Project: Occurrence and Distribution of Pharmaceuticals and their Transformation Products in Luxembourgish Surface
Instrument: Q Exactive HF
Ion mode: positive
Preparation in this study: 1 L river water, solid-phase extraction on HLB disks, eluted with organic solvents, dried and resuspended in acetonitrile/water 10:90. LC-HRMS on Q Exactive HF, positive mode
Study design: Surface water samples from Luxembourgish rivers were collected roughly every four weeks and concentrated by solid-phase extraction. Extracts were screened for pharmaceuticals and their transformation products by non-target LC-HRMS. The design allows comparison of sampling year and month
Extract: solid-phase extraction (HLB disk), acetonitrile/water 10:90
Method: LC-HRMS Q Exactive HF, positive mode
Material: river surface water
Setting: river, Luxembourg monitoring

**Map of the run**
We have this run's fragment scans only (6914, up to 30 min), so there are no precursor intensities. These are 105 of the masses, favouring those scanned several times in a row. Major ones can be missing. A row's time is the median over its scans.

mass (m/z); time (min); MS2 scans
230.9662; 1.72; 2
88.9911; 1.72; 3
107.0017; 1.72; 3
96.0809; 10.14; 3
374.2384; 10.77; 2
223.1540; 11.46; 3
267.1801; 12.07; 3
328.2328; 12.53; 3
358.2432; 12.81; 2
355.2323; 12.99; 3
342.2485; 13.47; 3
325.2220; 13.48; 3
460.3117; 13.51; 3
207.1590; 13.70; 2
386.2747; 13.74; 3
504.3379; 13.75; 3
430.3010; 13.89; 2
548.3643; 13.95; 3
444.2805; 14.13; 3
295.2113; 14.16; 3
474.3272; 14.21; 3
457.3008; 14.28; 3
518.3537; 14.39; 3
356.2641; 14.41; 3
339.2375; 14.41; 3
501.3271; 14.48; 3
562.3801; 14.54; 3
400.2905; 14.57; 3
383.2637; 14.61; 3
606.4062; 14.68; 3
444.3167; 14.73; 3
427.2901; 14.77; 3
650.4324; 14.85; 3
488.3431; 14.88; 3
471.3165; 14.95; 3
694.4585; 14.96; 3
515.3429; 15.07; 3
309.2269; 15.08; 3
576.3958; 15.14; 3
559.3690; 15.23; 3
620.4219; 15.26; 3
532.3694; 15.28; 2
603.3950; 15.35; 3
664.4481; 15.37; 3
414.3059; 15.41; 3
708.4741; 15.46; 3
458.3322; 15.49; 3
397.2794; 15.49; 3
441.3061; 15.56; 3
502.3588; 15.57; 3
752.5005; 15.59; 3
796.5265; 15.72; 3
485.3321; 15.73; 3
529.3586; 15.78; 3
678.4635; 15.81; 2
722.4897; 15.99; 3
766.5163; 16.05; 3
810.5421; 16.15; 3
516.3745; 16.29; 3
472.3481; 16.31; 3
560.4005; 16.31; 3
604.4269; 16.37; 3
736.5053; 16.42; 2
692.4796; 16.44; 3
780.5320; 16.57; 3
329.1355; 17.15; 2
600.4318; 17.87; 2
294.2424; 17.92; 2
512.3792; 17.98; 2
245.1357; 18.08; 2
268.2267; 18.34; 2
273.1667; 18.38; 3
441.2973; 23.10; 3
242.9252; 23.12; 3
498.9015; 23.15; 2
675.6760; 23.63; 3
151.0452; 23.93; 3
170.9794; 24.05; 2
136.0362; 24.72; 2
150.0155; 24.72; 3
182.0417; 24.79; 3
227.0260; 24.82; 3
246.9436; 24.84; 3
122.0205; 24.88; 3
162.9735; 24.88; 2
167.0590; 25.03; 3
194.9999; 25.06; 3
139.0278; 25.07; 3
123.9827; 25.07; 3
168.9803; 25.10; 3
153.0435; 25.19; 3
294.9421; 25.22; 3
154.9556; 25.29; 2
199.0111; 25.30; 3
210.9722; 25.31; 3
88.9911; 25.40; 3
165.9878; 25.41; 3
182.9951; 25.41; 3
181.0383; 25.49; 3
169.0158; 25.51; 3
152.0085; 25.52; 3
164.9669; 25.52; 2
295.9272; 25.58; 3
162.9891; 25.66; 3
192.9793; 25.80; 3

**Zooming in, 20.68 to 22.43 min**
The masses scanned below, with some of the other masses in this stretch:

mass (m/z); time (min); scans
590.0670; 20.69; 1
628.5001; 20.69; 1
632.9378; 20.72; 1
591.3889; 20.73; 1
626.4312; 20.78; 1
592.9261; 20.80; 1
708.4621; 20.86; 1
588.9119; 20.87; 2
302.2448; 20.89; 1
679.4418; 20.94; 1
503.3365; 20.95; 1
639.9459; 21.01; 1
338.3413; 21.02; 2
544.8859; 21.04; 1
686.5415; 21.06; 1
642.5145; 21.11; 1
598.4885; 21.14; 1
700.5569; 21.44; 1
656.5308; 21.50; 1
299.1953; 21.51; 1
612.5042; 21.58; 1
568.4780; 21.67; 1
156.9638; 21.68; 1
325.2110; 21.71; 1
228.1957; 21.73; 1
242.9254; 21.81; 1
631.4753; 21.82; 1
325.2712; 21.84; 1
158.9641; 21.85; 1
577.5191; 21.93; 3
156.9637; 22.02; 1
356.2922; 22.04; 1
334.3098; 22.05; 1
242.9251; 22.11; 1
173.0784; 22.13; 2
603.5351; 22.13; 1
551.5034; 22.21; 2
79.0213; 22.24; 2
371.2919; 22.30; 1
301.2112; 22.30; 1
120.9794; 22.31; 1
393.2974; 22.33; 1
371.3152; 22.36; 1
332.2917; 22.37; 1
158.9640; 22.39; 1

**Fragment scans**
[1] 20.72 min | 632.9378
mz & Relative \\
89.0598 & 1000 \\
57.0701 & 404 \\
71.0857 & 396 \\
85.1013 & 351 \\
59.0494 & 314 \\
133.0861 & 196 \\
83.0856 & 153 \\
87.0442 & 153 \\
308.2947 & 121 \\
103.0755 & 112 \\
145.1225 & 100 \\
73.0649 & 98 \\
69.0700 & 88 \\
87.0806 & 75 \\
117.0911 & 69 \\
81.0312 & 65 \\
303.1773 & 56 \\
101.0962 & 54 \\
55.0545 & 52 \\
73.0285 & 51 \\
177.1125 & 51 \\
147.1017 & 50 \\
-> Fragments with one fitting formula: 133.0861 C6H13O3+, 103.0755 C5H11O2+, 101.0962 C6H13O+, 89.0598 C4H9O2+, 87.0806 C5H11O+, 87.0442 C4H7O2+, 85.1013 C6H13+, 83.0856 C6H11+, 73.0649 C4H9O+, 73.0285 C3H5O2+, 71.0857 C5H11+, 69.0700 C5H9+, 59.0494 C3H7O+, 57.0701 C4H9+, 55.0545 C4H7+.

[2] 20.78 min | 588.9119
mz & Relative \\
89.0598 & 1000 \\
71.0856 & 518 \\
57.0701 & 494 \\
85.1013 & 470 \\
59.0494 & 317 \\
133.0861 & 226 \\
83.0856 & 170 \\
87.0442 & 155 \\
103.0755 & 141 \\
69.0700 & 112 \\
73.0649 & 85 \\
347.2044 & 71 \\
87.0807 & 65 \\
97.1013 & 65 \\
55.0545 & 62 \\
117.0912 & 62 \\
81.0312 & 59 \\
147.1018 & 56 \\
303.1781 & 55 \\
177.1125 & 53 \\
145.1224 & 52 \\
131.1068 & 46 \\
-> Fragments with one fitting formula: 147.1018 C7H15O3+, 133.0861 C6H13O3+, 117.0912 C6H13O2+, 103.0755 C5H11O2+, 97.1013 C7H13+, 89.0598 C4H9O2+, 87.0807 C5H11O+, 87.0442 C4H7O2+, 85.1013 C6H13+, 83.0856 C6H11+, 73.0649 C4H9O+, 71.0856 C5H11+, 69.0700 C5H9+, 59.0494 C3H7O+, 57.0701 C4H9+, 55.0545 C4H7+.

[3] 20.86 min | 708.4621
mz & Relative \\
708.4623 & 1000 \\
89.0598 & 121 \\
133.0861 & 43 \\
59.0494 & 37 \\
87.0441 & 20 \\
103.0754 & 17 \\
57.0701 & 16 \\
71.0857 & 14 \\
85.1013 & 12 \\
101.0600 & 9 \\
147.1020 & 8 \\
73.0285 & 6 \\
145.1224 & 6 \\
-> Formula candidates: C39H67NO8P+, score 0.21. Fragments with one fitting formula: 147.1020 C7H15O3+, 133.0861 C6H13O3+, 101.0600 C5H9O2+, 89.0598 C4H9O2+, 87.0441 C4H7O2+, 85.1013 C6H13+, 73.0285 C3H5O2+, 71.0857 C5H11+, 59.0494 C3H7O+, 57.0701 C4H9+.

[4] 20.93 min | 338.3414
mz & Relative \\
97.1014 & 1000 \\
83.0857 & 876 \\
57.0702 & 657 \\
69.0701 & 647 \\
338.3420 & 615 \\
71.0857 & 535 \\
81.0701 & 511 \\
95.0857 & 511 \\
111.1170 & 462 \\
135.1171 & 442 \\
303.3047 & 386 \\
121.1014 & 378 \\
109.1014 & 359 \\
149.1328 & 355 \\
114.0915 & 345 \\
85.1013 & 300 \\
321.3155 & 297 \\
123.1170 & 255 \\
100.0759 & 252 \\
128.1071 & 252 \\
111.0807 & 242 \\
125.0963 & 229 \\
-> C22H44NO+; most likely C22H43NO as [M+H]+. No structure assigned. Likely class: Fatty Acyls.
Peak formulas, by exact mass:
57.0702 C4H9+
69.0701 C5H9+
71.0857 C5H11+
81.0701 C6H9+
83.0857 C6H11+
85.1013 C6H13+
95.0857 C7H11+
97.1014 C7H13+
100.0759 C5H10NO+
109.1014 C8H13+
111.0807 C7H11O+
111.1170 C8H15+
114.0915 C6H12NO+
121.1014 C9H13+
123.1170 C9H15+
125.0963 C8H13O+
128.1071 C7H14NO+
135.1171 C10H15+
149.1328 C11H17+
303.3047 C22H39+
321.3155 C22H41O+
338.3420 C22H44NO+ precursor

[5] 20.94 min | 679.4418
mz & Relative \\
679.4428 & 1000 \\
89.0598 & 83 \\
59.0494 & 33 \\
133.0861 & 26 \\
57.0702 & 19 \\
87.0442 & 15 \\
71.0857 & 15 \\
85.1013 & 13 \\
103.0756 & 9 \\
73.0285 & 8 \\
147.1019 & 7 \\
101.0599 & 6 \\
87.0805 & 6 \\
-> Formula candidates: C38H63O10+, score 0.79. Top candidate: [M+H]+ of C38H62O10. If C38H63O10+: fragment formulas: 147.1019 C7H15O3+, 103.0756 C5H11O2+, 101.0599 C5H9O2+, 87.0805 C5H11O+, 87.0442 C4H7O2+, 85.1013 C6H13+, 73.0285 C3H5O2+, 71.0857 C5H11+, 59.0494 C3H7O+, 57.0702 C4H9+.

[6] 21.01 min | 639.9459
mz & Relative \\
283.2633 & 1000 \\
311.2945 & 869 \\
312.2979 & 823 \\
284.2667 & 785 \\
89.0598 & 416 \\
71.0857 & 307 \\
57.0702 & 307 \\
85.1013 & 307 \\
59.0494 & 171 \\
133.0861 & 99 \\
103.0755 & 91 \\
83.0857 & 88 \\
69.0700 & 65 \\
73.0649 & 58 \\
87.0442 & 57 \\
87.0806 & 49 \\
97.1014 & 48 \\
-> Fragments with one fitting formula: 133.0861 C6H13O3+, 103.0755 C5H11O2+, 89.0598 C4H9O2+, 87.0442 C4H7O2+, 85.1013 C6H13+, 83.0857 C6H11+, 73.0649 C4H9O+, 71.0857 C5H11+, 69.0700 C5H9+, 59.0494 C3H7O+, 57.0702 C4H9+.

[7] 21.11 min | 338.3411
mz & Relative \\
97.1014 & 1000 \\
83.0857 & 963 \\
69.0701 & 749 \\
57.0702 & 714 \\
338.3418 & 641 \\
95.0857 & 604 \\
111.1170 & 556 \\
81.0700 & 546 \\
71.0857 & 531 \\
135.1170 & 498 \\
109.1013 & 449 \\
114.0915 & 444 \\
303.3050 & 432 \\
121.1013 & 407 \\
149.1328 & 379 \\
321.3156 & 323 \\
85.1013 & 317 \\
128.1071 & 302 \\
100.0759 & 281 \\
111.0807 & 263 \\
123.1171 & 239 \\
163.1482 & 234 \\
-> FA 22:1 amide, C22H43NO, [M+H]+ (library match).
Peak formulas, by exact mass:
57.0702 C4H9+
69.0701 C5H9+
71.0857 C5H11+
81.0700 C6H9+
83.0857 C6H11+
85.1013 C6H13+
95.0857 C7H11+
97.1014 C7H13+
100.0759 C5H10NO+
109.1013 C8H13+
111.0807 C7H11O+
111.1170 C8H15+
114.0915 C6H12NO+
121.1013 C9H13+
123.1171 C9H15+
128.1071 C7H14NO+
135.1170 C10H15+
149.1328 C11H17+
163.1482 C12H19+
303.3050 C22H39+
321.3156 C22H41O+
338.3418 C22H44NO+ precursor

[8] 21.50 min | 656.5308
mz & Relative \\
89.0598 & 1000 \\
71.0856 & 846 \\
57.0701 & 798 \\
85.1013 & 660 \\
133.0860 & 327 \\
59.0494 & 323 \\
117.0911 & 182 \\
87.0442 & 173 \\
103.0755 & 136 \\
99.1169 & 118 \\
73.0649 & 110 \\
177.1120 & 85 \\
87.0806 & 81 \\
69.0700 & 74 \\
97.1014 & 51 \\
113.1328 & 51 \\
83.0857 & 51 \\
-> C34H74NO10+; most likely C34H70O10 as [M+NH4]+. No structure assigned. Likely class: Organooxygen compounds.
Chance of each structure for C34H70O10 [M+NH4]+:
CCCCCCCCCCCCOCC(C)OCC(C)OCC(C)OCC(C)OCCOCCOCCOCCOCCO 26%
CCCCCCCCCCCCCOCC(C)OCC(C)OCC(C)OCCOCCOCCOCCOCCOCCO 6%
none of these 68%
Peak formulas, by exact mass:
57.0701 C4H9+
59.0494 C3H7O+
69.0700 C5H9+
71.0856 C5H11+
73.0649 C4H9O+
83.0857 C6H11+
85.1013 C6H13+
87.0442 C4H7O2+
87.0806 C5H11O+
97.1014 C7H13+
99.1169 C7H15+
103.0755 C5H11O2+
113.1328 C8H17+
117.0911 C6H13O2+

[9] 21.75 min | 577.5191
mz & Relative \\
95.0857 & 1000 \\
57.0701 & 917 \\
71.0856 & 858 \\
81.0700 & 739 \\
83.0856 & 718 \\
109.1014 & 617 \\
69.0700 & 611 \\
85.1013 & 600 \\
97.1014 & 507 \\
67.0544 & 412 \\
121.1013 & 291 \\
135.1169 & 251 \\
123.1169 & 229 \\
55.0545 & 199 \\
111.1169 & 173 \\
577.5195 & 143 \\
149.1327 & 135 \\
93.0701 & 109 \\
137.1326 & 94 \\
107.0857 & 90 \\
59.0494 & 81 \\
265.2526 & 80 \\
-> Composition C37H69O4+; not identified further. Likely class: Glycerolipids.
Peak formulas, by exact mass:
55.0545 C4H7+
57.0701 C4H9+
59.0494 C3H7O+
67.0544 C5H7+
69.0700 C5H9+
71.0856 C5H11+
81.0700 C6H9+
83.0856 C6H11+
85.1013 C6H13+
93.0701 C7H9+
95.0857 C7H11+
97.1014 C7H13+
107.0857 C8H11+
109.1014 C8H13+
111.1169 C8H15+
121.1013 C9H13+
123.1169 C9H15+
135.1169 C10H15+
137.1326 C10H17+
149.1327 C11H17+
265.2526 C18H33O+
577.5195 C37H69O4+ precursor

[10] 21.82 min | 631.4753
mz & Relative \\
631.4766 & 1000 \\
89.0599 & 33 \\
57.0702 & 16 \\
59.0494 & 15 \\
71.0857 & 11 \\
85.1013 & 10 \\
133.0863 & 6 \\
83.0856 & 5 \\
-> [M+Na]+ of C33H68O9; a weak lead is CCCCCCCCCCCCCCCCOCC(C)OCCOCCOCCOCCOCCOCCOCCO or something close to it. Likely class: Organooxygen compounds. This ion alone may not settle the call.
Peak formulas, by exact mass:
57.0702 C4H9+
59.0494 C3H7O+
71.0857 C5H11+
83.0856 C6H11+
85.1013 C6H13+
631.4766 C33H68NaO9+ precursor

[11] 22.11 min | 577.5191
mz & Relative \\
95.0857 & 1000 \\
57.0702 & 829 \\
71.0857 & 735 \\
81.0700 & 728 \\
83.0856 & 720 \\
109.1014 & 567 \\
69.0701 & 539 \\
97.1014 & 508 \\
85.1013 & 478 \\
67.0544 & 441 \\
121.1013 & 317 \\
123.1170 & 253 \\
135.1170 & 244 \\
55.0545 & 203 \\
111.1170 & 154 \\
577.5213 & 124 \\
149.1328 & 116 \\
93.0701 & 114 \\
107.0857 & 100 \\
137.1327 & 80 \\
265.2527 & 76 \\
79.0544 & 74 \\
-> Composition C37H69O4+; not identified further. Likely class: Glycerolipids.
Peak formulas, by exact mass:
55.0545 C4H7+
57.0702 C4H9+
67.0544 C5H7+
69.0701 C5H9+
71.0857 C5H11+
79.0544 C6H7+
81.0700 C6H9+
83.0856 C6H11+
85.1013 C6H13+
93.0701 C7H9+
95.0857 C7H11+
97.1014 C7H13+
107.0857 C8H11+
109.1014 C8H13+
111.1170 C8H15+
121.1013 C9H13+
123.1170 C9H15+
135.1170 C10H15+
137.1327 C10H17+
149.1328 C11H17+
265.2527 C18H33O+
577.5213 C37H69O4+ precursor

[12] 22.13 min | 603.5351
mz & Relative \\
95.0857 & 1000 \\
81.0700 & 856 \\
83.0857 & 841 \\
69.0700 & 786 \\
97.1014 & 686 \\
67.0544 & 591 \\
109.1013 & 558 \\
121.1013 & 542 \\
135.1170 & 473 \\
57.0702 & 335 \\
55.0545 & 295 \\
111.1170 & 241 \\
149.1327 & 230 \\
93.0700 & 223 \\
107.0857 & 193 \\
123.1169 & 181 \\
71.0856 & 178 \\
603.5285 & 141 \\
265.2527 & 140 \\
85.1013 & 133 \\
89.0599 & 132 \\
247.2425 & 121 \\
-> C39H71O4+; most likely C39H72O5 as [M+H-H2O]+. No structure assigned. Likely class: Glycerolipids.
Peak formulas, by exact mass:
55.0545 C4H7+
57.0702 C4H9+
67.0544 C5H7+
69.0700 C5H9+
71.0856 C5H11+
81.0700 C6H9+
83.0857 C6H11+
85.1013 C6H13+
93.0700 C7H9+
95.0857 C7H11+
97.1014 C7H13+
107.0857 C8H11+
109.1013 C8H13+
111.1170 C8H15+
121.1013 C9H13+
123.1169 C9H15+
135.1170 C10H15+
149.1327 C11H17+
247.2425 C18H31+
265.2527 C18H33O+
603.5285 C39H71O4+ precursor

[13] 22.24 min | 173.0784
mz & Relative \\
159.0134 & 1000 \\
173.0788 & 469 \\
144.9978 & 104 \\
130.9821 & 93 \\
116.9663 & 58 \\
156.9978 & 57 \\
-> Best ion formula, uncertain: C6H14NaO4+. This ion alone may not settle the call. Much of the strong signal is not assigned to this ion.

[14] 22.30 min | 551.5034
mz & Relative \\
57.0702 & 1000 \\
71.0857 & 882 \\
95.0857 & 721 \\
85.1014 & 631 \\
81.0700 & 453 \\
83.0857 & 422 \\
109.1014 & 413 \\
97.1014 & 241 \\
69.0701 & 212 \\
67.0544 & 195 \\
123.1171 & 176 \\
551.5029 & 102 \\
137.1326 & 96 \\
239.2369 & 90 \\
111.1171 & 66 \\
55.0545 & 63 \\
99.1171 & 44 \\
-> Best ion formula, uncertain: C35H67O4+.
Peak formulas, by exact mass:
55.0545 C4H7+
57.0702 C4H9+
67.0544 C5H7+
69.0701 C5H9+
71.0857 C5H11+
81.0700 C6H9+
83.0857 C6H11+
85.1014 C6H13+
95.0857 C7H11+
97.1014 C7H13+
99.1171 C7H15+
109.1014 C8H13+
111.1171 C8H15+
123.1171 C9H15+
137.1326 C10H17+
239.2369 C16H31O+
551.5029 C35H67O4+ precursor

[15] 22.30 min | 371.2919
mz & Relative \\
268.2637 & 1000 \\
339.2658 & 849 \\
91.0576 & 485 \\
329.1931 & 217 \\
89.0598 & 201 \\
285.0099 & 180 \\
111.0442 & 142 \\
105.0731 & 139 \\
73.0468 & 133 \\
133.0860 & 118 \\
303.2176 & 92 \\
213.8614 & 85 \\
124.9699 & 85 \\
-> Mass differences fit CH4O to 339.2658. Fragments with one fitting formula: 89.0598 C4H9O2+.

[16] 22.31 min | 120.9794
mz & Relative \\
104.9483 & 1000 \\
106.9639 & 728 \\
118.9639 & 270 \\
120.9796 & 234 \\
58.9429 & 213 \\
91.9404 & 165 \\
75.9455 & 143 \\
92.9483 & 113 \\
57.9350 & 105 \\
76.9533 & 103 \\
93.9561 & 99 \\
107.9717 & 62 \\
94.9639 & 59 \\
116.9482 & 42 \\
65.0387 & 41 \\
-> Reads as inorganic or metal-containing ion.

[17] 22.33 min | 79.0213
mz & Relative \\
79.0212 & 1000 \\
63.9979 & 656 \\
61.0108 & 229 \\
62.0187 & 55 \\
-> [M+H]+ of C2H6OS: Dimethyl sulfoxide, C[S+](C)[O-].
Chance of each structure for C2H6OS [M+H]+:
Dimethyl sulfoxide, C[S+](C)[O-] 90%
none of these 10%
Peak formulas, by exact mass:
61.0108 C2H5S+
79.0212 C2H7OS+ precursor

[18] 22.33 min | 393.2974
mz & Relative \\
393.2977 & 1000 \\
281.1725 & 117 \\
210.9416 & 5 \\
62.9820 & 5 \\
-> [M+Na]+ of C22H42O4; a weak lead is Di(2-ethylhexyl) adipate, CCCCC(CC)COC(=O)CCCCC(=O)OCC(CC)CCCC or something close to it.
Chance of each structure for C22H42O4 [M+Na]+:
Di(2-ethylhexyl) adipate, CCCCC(CC)COC(=O)CCCCC(=O)OCC(CC)CCCC 48%
Dioctyl adipate, CCCCCCCCOC(=O)CCCCC(=O)OCCCCCCCC 17%
1-O-nonyl 5-O-octan-2-yl pentanedioate, CCCCCCCCCOC(=O)CCCC(=O)OC(C)CCCCCC 3%
1-O-butyl 10-O-octan-2-yl decanedioate, CCCCCCC(C)OC(=O)CCCCCCCCC(=O)OCCCC 3%
dioctan-2-yl hexanedioate, CCCCCCC(C)OC(=O)CCCCC(=O)OC(C)CCCCCC 3%
none of these 26%
Peak formulas, by exact mass:
281.1725 C14H26NaO4+
393.2977 C22H42NaO4+ precursor

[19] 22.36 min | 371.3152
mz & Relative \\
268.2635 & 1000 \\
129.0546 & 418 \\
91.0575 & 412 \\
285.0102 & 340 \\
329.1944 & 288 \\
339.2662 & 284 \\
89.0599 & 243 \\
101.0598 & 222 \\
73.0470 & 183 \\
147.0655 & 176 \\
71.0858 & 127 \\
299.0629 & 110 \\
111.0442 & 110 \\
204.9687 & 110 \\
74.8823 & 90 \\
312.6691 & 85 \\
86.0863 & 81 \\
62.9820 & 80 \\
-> Comes out with scan 18, and the two masses fit one molecule, C22H42O4, as [M+Na]+ there and [M+H]+ here. That would make the ion C22H43O4+.

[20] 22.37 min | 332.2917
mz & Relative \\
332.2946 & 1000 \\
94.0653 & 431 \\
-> A weak lead: FA 20:1 amide, C20H39NO, [M+Na]+. This ion alone may not settle the call.
Peak formulas, by exact mass:
94.0653 C6H8N+
332.2946 C20H39NNaO+ precursor

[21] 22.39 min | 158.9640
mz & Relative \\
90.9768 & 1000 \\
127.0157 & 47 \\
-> Reads as salt cluster ion.

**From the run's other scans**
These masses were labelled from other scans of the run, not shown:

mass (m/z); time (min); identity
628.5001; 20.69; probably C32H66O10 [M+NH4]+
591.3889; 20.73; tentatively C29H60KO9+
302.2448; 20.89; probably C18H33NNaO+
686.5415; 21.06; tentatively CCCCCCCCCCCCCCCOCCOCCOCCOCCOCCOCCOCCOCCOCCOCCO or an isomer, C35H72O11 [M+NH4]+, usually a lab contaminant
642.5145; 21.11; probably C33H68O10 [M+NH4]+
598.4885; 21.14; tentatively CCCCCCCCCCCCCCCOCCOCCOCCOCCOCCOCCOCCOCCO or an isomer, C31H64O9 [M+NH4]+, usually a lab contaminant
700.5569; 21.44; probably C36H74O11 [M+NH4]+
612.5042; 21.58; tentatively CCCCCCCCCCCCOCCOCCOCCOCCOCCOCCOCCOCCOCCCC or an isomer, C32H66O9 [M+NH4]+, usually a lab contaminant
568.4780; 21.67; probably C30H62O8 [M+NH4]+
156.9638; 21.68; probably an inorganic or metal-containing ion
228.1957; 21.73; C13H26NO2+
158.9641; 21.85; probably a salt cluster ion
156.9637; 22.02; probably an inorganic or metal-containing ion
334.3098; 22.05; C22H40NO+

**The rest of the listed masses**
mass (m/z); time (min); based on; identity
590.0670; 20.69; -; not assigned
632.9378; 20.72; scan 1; not assigned
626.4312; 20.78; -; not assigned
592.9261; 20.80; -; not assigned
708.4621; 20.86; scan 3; not assigned
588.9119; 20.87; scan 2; not assigned
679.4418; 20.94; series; likely a PEG-type polymer or detergent, one of a series with steps of C2H4O
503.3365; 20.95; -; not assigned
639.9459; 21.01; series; likely a PEG-type polymer or detergent, one of a series with steps of C2H4O
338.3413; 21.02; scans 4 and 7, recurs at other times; putatively FA 22:1 amide, C22H43NO [M+H]+, usually a lab contaminant (perhaps background, or a peak's tail)
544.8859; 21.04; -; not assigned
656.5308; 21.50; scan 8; probably C34H70O10 [M+NH4]+
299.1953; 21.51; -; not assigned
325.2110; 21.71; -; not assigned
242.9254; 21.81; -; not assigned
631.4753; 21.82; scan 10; tentatively CCCCCCCCCCCCCCCCOCC(C)OCCOCCOCCOCCOCCOCCOCCO or an isomer, C33H68O9 [M+Na]+, usually a lab contaminant
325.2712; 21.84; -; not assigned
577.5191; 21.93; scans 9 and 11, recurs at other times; C37H69O4+ (perhaps background, or a peak's tail)
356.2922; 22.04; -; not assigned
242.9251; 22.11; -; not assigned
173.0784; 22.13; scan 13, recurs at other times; tentatively C6H14NaO4+ (the spectrum may be mixed) (perhaps background, or a peak's tail)
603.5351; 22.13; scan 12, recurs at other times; probably C39H72O5 [M+H-H2O]+ (perhaps background, or a peak's tail)
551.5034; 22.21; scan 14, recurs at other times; tentatively C35H67O4+ (perhaps background, or a peak's tail)
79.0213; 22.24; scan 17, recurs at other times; Dimethyl sulfoxide, C2H6OS [M+H]+, usually a lab contaminant (perhaps background, or a peak's tail)
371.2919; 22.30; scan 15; not assigned
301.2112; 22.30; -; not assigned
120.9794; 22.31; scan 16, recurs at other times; probably an inorganic or metal-containing ion (perhaps background, or a peak's tail)
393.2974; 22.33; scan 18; tentatively Di(2-ethylhexyl) adipate or an isomer, C22H42O4 [M+Na]+, usually a lab contaminant
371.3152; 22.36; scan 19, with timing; probably [M+H]+ of the molecule that gives 393.2974 (tentatively Di(2-ethylhexyl) adipate or an isomer), usually a lab contaminant
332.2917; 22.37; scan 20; tentatively FA 20:1 amide, C20H39NO [M+Na]+, usually a lab contaminant
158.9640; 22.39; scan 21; probably a salt cluster ion

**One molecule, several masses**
- At 22.33 min, 2 masses probably come from one molecule, tentatively Di(2-ethylhexyl) adipate or an isomer (C22H42O4), usually a lab contaminant: 393.2974 [M+Na]+ and 371.3152 [M+H]+.